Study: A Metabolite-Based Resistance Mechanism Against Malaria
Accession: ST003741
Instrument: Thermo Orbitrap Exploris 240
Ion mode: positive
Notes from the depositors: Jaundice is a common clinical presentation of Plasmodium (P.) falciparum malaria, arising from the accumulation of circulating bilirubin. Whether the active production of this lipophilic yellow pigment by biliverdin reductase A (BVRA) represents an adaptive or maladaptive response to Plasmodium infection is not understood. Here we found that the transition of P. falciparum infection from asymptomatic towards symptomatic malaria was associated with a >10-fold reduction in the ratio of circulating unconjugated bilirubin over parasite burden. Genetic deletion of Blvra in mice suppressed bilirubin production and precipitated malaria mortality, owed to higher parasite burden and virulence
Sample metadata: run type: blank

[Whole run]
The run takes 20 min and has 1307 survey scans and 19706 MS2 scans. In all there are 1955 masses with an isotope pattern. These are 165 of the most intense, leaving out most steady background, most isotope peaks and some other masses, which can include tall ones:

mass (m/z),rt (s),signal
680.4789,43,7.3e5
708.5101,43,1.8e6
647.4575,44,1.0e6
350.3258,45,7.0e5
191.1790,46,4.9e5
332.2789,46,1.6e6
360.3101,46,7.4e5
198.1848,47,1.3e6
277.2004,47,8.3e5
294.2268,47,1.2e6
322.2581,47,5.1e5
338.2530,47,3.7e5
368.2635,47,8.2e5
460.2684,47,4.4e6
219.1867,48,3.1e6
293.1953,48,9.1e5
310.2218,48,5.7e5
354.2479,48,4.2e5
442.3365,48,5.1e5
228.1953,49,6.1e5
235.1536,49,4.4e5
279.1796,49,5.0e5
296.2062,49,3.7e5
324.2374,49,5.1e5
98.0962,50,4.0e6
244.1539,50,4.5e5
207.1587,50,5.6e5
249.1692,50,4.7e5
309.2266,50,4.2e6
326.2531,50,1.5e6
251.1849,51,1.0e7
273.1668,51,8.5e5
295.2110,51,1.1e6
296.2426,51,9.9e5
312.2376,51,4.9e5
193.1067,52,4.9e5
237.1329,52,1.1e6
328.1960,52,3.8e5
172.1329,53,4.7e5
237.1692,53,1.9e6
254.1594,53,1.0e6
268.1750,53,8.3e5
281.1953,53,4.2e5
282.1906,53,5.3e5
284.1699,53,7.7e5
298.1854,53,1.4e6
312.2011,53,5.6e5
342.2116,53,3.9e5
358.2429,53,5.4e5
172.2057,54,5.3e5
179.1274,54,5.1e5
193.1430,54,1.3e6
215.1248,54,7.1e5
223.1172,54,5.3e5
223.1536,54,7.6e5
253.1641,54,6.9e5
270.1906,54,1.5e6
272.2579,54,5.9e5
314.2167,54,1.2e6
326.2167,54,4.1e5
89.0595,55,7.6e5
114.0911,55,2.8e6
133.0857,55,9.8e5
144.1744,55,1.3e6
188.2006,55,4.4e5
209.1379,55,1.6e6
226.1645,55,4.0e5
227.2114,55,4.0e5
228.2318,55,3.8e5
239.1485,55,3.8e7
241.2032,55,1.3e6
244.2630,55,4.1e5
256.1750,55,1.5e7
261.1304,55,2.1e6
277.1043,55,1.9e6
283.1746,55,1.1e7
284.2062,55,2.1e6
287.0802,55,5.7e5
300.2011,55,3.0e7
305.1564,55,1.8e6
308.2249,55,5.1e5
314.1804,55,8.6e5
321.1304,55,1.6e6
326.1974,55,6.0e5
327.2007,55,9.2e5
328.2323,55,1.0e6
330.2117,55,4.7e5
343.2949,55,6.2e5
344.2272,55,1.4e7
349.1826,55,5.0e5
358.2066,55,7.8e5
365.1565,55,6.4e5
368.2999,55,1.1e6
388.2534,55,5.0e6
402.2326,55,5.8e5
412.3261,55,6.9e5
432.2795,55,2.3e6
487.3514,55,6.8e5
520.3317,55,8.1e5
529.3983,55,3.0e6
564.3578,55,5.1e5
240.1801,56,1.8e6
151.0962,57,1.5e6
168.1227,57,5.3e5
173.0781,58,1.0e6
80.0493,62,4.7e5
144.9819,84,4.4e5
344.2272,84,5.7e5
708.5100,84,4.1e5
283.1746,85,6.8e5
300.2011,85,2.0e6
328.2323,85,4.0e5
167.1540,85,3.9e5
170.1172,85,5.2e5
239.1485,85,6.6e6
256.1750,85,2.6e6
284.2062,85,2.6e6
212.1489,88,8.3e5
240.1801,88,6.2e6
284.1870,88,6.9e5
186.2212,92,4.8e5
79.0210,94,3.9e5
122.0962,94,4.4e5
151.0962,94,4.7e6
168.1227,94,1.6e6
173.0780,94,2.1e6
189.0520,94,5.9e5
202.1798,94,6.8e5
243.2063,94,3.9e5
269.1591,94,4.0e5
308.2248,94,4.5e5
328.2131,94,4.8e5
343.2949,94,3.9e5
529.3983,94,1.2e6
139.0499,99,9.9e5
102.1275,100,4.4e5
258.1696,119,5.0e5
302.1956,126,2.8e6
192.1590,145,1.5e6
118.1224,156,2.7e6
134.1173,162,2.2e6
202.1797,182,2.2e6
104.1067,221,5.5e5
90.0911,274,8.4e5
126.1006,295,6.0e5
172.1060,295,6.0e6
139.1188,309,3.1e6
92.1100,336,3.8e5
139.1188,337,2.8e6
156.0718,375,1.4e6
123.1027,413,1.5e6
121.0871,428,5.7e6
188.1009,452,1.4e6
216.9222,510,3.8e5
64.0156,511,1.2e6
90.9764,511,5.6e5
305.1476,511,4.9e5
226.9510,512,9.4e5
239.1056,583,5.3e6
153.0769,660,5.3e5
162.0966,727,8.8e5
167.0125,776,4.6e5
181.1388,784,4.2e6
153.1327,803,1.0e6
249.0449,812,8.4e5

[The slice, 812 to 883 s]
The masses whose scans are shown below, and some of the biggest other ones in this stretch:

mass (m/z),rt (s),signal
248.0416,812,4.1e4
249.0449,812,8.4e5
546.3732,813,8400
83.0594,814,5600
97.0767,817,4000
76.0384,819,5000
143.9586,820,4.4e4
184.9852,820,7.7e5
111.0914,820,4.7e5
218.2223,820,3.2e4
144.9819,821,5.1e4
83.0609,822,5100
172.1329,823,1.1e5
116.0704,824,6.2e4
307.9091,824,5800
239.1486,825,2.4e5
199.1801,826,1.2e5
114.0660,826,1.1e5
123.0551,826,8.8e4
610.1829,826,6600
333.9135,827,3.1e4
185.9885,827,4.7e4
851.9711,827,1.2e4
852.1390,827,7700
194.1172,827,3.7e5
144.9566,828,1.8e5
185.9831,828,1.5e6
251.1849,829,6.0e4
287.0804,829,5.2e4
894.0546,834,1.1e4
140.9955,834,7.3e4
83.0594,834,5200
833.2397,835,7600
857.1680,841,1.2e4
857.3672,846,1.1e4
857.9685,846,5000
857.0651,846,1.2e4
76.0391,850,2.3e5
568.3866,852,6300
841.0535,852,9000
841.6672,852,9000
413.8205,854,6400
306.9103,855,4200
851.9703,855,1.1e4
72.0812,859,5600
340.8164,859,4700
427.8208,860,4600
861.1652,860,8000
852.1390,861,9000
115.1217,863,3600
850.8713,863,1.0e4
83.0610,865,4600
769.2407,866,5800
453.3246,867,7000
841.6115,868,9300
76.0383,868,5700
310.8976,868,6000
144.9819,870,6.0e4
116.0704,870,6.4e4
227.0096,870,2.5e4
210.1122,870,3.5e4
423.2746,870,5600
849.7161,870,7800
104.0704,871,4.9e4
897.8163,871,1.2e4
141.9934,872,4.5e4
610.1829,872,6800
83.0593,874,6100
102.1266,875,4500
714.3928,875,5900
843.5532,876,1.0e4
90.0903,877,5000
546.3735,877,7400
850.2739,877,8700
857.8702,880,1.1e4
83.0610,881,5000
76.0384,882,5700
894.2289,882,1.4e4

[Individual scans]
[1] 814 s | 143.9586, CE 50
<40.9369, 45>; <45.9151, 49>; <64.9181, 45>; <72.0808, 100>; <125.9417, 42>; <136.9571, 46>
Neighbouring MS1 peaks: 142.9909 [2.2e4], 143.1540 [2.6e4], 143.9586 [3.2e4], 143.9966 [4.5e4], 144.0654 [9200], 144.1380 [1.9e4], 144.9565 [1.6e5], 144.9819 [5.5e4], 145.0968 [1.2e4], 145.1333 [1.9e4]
Likely inorganic or metal-containing ion. (p = 0.65) The spectrum may be mixed.

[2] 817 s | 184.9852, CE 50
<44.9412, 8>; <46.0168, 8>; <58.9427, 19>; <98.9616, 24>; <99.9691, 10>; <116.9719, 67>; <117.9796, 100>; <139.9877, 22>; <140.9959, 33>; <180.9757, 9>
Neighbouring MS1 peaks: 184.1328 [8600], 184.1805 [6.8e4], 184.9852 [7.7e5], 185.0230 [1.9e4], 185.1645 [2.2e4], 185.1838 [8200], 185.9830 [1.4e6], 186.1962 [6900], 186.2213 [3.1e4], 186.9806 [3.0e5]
Likely inorganic or metal-containing ion. (p = 0.80)

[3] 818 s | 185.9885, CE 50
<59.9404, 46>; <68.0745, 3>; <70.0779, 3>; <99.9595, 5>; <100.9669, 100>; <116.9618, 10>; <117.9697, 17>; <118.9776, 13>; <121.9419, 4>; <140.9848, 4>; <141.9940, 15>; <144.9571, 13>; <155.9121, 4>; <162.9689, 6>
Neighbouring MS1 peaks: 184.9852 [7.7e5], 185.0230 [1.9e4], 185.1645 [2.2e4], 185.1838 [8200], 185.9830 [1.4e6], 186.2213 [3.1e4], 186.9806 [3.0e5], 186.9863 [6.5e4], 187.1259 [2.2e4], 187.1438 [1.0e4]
Likely inorganic or metal-containing ion. (p = 0.80) The spectrum may be mixed.

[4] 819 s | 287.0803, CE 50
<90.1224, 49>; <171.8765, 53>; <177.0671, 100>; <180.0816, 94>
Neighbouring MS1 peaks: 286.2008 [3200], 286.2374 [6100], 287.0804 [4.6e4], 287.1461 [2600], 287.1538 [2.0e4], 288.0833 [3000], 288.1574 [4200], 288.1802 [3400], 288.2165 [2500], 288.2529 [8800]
Tentative composition C9H21O6P2+. This scan alone may not settle the call.

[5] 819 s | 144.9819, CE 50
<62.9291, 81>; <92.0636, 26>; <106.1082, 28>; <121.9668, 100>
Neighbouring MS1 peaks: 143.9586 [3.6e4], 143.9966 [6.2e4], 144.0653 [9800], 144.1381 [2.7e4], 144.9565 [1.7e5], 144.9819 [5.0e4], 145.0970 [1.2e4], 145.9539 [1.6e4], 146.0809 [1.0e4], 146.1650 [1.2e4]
Likely inorganic or metal-containing ion. (p = 0.65) The spectrum may be mixed.

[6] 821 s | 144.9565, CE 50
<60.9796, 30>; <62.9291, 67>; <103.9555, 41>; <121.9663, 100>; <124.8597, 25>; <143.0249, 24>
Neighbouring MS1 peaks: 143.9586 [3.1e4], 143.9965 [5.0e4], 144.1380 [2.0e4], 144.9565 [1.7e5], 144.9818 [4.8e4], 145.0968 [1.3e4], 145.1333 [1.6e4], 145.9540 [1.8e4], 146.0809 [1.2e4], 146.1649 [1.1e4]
Likely inorganic or metal-containing ion. (p = 0.80)

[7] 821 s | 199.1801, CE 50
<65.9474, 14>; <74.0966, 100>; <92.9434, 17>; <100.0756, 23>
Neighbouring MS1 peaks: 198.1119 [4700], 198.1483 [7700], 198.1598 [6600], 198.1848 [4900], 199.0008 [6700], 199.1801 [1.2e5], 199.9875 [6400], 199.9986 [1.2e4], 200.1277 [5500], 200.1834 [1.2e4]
Likely formula C11H22N2O ([M+H]+, ion C11H23N2O+). (p = 0.89). Likely class: Organic carbonic acids and derivatives.
Ranked candidates for C11H22N2O [M+H]+:
- 3-cyclohexyl-1,1-diethylurea, CCN(CC)C(=O)NC1CCCCC1: 0.26
- something else: 0.74
Assigned peaks:
- 74.0966: C4H12N+
- 100.0756: C5H10NO+ loss of C6H13N

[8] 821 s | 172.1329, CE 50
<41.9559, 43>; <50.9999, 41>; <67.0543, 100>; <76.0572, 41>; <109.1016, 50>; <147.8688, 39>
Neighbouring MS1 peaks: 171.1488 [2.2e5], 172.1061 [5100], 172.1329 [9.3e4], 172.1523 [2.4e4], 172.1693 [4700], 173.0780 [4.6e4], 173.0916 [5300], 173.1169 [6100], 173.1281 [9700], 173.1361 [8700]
The ion is C9H18NO2+. Much of the strong signal is not assigned to this ion.

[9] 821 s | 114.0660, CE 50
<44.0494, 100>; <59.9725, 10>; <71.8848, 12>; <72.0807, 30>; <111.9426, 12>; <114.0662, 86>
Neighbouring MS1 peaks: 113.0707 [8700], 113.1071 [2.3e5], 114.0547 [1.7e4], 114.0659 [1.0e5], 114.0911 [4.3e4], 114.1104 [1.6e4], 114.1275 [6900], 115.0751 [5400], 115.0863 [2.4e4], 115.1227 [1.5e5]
Tentative composition C4H8N3O+. (p = 0.89).
Ranked candidates for C4H7N3O [M+H]+:
- Creatinine, CN1CC(=O)NC1=N: 0.26
- something else: 0.74
Assigned peaks:
- 44.0494: C2H6N+ loss of C2H2N2O
- 114.0662: C4H8N3O+ precursor

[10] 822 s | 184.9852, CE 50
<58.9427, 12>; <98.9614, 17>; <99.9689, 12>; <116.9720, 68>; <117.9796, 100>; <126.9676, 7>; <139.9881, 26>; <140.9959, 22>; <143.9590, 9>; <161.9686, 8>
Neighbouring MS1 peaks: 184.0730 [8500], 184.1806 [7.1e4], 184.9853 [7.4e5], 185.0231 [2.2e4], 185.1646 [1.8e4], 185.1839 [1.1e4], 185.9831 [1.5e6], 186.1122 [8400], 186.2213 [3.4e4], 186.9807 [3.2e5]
Likely inorganic or metal-containing ion. (p = 0.80)

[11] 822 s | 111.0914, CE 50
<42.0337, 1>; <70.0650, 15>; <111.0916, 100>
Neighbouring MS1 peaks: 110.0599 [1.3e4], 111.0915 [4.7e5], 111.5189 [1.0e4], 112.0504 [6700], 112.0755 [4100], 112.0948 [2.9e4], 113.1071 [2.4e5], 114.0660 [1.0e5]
The ion is C6H11N2+. This scan alone may not settle the call. (p = 0.97).
Assigned peaks:
- 42.0337: C2H4N+ loss of C4H7N
- 70.0650: C4H8N+ loss of C2H3N
- 111.0916: C6H11N2+ precursor

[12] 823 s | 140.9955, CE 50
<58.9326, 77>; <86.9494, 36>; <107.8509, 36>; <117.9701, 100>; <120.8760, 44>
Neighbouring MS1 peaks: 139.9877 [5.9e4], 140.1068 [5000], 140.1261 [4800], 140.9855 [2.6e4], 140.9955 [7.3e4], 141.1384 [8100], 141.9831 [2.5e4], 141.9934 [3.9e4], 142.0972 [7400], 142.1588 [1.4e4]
Likely inorganic or metal-containing ion. (p = 0.65)

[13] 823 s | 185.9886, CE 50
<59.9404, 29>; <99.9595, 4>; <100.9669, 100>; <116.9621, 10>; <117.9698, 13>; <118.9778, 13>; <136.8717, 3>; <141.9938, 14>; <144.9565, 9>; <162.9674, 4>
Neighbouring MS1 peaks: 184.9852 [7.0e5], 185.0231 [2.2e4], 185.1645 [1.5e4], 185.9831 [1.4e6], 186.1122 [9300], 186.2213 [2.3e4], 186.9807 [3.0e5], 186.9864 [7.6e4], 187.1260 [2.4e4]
Likely inorganic or metal-containing ion. (p = 0.80) The spectrum may be mixed.

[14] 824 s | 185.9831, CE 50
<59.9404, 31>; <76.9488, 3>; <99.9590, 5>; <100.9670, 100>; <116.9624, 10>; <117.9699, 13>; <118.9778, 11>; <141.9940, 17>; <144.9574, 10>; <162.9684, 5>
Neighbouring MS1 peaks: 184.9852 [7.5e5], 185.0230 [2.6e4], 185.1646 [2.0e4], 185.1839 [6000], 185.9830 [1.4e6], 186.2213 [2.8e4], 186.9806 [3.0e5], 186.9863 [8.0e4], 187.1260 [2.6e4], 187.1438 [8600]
Likely inorganic or metal-containing ion. (p = 0.80)

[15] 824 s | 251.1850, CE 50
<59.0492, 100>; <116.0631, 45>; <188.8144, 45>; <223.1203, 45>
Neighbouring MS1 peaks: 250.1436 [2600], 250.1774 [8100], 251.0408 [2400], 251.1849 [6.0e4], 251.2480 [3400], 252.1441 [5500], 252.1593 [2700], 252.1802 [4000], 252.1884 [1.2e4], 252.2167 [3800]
Tentative composition C12H27O5+. This scan alone may not settle the call.

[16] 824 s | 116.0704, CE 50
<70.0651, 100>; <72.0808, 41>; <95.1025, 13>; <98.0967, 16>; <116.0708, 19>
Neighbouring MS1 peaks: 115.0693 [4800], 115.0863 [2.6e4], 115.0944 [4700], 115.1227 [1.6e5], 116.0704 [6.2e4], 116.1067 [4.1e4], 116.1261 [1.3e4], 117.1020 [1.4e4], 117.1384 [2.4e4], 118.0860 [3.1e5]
Likely formula C5H9NO2 ([M+H]+, ion C5H10NO2+). (p = 0.75).
Ranked candidates for C5H9NO2 [M+H]+:
- Proline, O=C(O)C1CCCN1: 0.26
- something else: 0.74
Assigned peaks:
- 70.0651: C4H8N+ loss of CH2O2
- 72.0808: C4H10N+ loss of CO2
- 116.0708: C5H10NO2+ precursor

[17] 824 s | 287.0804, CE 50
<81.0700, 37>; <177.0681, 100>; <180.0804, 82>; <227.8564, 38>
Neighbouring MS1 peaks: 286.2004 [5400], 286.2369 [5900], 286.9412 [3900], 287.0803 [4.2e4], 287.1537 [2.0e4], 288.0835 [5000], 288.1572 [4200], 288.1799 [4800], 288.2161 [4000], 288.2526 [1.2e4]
Tentative composition C9H21O6P2+. This scan alone may not settle the call. (p = 0.70).
Ranked candidates for C9H20O6P2 [M+H]+:
- CCC1(COP(C)(=O)OC)COP(C)(=O)OC1: 0.32
- something else: 0.68
Assigned peaks:
- 81.0700: C6H9+
- 177.0681: C7H14O3P+

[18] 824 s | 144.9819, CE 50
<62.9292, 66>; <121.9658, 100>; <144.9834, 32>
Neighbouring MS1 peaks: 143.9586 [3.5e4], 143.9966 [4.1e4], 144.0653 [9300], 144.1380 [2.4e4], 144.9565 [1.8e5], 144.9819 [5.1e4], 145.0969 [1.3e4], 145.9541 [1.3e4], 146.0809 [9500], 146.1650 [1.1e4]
Likely inorganic or metal-containing ion. (p = 0.80) The spectrum may be mixed.

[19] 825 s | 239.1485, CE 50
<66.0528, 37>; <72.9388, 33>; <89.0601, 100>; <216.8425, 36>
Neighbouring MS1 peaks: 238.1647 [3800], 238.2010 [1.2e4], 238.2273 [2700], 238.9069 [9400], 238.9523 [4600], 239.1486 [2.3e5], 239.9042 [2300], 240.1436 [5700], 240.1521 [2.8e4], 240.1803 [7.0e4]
The ion is C10H23O6+. This scan alone may not settle the call. Much of the strong signal is not assigned to this ion.

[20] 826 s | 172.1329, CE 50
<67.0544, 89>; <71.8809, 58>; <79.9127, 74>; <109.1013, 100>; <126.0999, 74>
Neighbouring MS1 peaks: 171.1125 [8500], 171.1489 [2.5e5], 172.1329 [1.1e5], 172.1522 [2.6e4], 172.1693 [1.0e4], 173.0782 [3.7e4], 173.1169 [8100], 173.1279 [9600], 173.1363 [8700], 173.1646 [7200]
The ion is C9H18NO2+. Much of the strong signal is not assigned to this ion.

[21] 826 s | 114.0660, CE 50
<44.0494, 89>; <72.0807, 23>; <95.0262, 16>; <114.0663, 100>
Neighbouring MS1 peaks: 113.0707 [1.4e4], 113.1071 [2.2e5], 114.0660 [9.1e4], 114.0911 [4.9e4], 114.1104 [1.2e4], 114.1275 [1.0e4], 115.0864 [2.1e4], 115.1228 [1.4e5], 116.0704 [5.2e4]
Likely formula C4H7N3O ([M+H]+, ion C4H8N3O+). (p = 0.73).
Ranked candidates for C4H7N3O [M+H]+:
- Creatinine, CN1CC(=O)NC1=N: 0.26
- something else: 0.74
Assigned peaks:
- 44.0494: C2H6N+ loss of C2H2N2O
- 114.0663: C4H8N3O+ precursor

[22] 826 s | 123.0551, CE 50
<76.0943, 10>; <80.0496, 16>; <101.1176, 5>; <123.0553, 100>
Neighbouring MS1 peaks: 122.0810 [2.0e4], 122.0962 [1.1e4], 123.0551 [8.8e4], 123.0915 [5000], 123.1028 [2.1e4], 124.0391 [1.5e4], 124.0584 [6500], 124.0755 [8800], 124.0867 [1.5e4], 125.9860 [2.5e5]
Likely formula C6H6N2O ([M+H]+, ion C6H7N2O+). (p = 0.73).
Ranked candidates for C6H6N2O [M+H]+:
- Nicotinamide, NC(=O)c1cccnc1: 0.32
- Isonicotinamide, NC(=O)c1ccncc1: 0.10
- 4H-pyrrolo[1,2-e][1,2,5]oxadiazine, C1=NOc2cccn2C1: 0.06
- something else: 0.52
Assigned peaks:
- 80.0496: C5H6N+ loss of HNCO
- 123.0553: C6H7N2O+ precursor

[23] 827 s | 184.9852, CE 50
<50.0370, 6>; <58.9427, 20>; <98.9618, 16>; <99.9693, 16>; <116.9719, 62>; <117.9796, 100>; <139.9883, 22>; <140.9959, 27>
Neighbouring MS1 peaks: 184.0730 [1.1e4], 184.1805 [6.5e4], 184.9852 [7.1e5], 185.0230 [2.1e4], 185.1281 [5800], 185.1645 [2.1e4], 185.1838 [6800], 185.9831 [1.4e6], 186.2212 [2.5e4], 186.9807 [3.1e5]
Likely inorganic or metal-containing ion. (p = 0.80)

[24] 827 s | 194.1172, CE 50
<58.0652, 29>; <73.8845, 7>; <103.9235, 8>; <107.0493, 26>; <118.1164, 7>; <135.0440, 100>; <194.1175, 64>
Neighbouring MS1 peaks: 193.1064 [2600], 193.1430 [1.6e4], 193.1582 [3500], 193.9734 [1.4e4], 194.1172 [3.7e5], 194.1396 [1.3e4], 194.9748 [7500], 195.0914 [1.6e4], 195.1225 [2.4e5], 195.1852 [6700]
Mass differences fit C3H9N to 135.0440.

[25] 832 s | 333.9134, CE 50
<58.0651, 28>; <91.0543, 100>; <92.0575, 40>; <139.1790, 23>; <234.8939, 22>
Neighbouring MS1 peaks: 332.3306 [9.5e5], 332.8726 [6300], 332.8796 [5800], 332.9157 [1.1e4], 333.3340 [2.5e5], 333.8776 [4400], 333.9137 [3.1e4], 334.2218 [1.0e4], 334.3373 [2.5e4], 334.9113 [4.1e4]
No annotation. The spectrum may be mixed.

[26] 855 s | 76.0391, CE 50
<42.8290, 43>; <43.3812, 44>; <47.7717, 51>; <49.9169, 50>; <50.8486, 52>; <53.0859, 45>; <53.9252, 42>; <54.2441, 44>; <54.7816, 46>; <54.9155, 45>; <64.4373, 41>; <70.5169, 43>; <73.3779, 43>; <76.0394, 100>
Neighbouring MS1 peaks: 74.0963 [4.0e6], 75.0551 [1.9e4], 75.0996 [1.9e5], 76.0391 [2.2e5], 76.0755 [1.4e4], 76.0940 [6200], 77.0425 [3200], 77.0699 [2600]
Tentative composition C2H6NO2+. Much of the strong signal is not assigned to this ion.

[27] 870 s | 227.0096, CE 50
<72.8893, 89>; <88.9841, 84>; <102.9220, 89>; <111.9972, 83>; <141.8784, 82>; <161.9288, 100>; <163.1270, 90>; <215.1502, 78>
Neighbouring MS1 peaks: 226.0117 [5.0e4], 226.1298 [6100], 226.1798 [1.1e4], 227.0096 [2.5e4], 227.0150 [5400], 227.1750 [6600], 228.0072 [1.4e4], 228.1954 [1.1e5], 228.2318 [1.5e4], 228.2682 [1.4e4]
Likely inorganic or metal-containing ion. (p = 0.65) The spectrum may be mixed.

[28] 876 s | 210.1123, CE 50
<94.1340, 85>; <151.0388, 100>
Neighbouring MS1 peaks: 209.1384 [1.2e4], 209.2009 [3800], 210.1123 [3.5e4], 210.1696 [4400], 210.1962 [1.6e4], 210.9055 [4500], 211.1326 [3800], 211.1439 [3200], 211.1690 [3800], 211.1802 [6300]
Tentative composition C11H16NO3+. This scan alone may not settle the call. (p = 0.85).
Assigned peaks:
- 151.0388: C8H7O3+ loss of C3H9N

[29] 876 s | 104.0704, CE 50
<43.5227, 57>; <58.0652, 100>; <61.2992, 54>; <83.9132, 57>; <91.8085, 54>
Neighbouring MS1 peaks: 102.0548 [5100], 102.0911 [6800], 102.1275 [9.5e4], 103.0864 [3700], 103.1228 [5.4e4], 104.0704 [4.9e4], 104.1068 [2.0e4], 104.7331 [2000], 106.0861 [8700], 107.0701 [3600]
The ion is C4H10NO2+. This scan alone may not settle the call.

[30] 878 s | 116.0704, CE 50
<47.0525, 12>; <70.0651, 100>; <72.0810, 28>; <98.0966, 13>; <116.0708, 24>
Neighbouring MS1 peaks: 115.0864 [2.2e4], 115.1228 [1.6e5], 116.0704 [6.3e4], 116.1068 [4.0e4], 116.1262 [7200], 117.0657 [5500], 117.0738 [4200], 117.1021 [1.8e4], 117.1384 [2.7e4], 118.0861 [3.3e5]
Likely formula C5H9NO2 ([M+H]+, ion C5H10NO2+). (p = 0.73). Likely class: Carboxylic acids and derivatives.
Ranked candidates for C5H9NO2 [M+H]+:
- Proline, O=C(O)C1CCCN1: 0.26
- Allylglycine, C=CCC(N)C(=O)O: 0.04
- 3-amino-4,4-dimethyloxetan-2-one, CC1(C)OC(=O)C1N: 0.04
- something else: 0.66
Assigned peaks:
- 70.0651: C4H8N+ loss of CH2O2
- 72.0810: C4H10N+ loss of CO2
- 116.0708: C5H10NO2+ precursor

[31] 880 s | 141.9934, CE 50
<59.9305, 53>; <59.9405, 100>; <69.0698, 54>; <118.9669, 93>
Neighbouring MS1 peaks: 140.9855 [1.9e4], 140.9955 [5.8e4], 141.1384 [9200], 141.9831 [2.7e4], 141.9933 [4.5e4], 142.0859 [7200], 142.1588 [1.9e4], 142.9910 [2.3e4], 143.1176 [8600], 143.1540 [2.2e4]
Likely inorganic or metal-containing ion. (p = 0.80) The spectrum may be mixed.

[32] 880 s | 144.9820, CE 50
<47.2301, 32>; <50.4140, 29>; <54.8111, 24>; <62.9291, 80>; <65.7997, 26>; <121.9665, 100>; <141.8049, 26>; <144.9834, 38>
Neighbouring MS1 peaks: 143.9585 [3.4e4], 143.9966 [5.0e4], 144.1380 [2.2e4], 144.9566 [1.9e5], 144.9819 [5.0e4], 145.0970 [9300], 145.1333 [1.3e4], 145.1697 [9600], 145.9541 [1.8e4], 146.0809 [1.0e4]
Likely inorganic or metal-containing ion. (p = 0.80) The spectrum may be mixed.

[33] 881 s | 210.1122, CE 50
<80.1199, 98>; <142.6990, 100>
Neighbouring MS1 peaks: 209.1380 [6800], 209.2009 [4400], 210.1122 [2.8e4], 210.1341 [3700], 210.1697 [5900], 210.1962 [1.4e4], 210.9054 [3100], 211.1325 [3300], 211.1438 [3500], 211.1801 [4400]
Tentative composition C11H16NO3+. This scan alone may not settle the call. Much of the strong signal is not assigned to this ion. The spectrum may be mixed.

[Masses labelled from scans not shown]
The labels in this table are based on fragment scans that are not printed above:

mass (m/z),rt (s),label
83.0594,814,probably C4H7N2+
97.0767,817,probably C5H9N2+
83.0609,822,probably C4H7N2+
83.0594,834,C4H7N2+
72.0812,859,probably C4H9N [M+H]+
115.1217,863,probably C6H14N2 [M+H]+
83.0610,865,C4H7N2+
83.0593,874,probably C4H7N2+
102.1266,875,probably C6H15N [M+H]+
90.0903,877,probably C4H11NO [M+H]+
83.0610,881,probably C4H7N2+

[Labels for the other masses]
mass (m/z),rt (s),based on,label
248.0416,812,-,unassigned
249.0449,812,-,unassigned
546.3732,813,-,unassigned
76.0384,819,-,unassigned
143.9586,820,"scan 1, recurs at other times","probably an inorganic or metal-containing ion (perhaps background, or a peak's tail)"
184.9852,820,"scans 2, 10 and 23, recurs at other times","probably an inorganic or metal-containing ion (perhaps background, or a peak's tail)"
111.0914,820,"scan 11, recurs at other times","probably C6H11N2+ (perhaps background, or a peak's tail)"
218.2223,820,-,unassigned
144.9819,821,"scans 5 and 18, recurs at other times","probably an inorganic or metal-containing ion (perhaps background, or a peak's tail)"
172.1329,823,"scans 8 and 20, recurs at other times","probably C9H18NO2+ (the spectrum may be mixed) (perhaps background, or a peak's tail)"
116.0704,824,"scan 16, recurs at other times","probably C5H9NO2 [M+H]+ (perhaps background, or a peak's tail)"
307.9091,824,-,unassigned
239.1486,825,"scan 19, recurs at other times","probably C10H23O6+ (the spectrum may be mixed) (perhaps background, or a peak's tail)"
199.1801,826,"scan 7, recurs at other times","probably C11H22N2O [M+H]+ (perhaps background, or a peak's tail)"
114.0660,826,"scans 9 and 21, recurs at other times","probably C4H7N3O [M+H]+ (perhaps background, or a peak's tail)"
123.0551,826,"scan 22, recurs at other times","probably C6H6N2O [M+H]+ (perhaps background, or a peak's tail)"
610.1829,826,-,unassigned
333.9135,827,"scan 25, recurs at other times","unassigned (perhaps background, or a peak's tail)"
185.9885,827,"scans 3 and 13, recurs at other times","probably an inorganic or metal-containing ion (perhaps background, or a peak's tail)"
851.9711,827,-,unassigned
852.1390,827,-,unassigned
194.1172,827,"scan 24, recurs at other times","unassigned (perhaps background, or a peak's tail)"
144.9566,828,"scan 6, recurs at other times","probably an inorganic or metal-containing ion (perhaps background, or a peak's tail)"
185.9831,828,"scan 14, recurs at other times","probably an inorganic or metal-containing ion (perhaps background, or a peak's tail)"
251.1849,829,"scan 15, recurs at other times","tentatively C12H27O5+ (perhaps background, or a peak's tail)"
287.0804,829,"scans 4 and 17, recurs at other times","tentatively C9H21O6P2+ (perhaps background, or a peak's tail)"
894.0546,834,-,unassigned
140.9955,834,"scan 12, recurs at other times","probably an inorganic or metal-containing ion (perhaps background, or a peak's tail)"
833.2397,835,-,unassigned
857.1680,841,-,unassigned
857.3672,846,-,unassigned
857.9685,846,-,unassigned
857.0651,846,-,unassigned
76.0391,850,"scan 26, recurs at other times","tentatively C2H6NO2+ (the spectrum may be mixed) (perhaps background, or a peak's tail)"
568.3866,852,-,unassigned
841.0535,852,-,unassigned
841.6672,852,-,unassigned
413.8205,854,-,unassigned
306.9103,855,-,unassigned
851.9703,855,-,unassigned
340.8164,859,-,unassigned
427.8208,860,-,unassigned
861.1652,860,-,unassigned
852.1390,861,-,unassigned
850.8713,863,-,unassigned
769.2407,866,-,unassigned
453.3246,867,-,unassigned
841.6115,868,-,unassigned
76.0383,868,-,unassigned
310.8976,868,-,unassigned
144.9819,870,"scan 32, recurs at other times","probably an inorganic or metal-containing ion (perhaps background, or a peak's tail)"
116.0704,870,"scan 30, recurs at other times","probably C5H9NO2 [M+H]+ (perhaps background, or a peak's tail)"
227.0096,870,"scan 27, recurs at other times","probably an inorganic or metal-containing ion (perhaps background, or a peak's tail)"
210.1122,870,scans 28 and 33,tentatively C11H16NO3+
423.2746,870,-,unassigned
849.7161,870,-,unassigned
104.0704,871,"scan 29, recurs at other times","probably C4H10NO2+ (perhaps background, or a peak's tail)"
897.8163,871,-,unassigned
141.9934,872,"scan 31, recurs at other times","probably an inorganic or metal-containing ion (perhaps background, or a peak's tail)"
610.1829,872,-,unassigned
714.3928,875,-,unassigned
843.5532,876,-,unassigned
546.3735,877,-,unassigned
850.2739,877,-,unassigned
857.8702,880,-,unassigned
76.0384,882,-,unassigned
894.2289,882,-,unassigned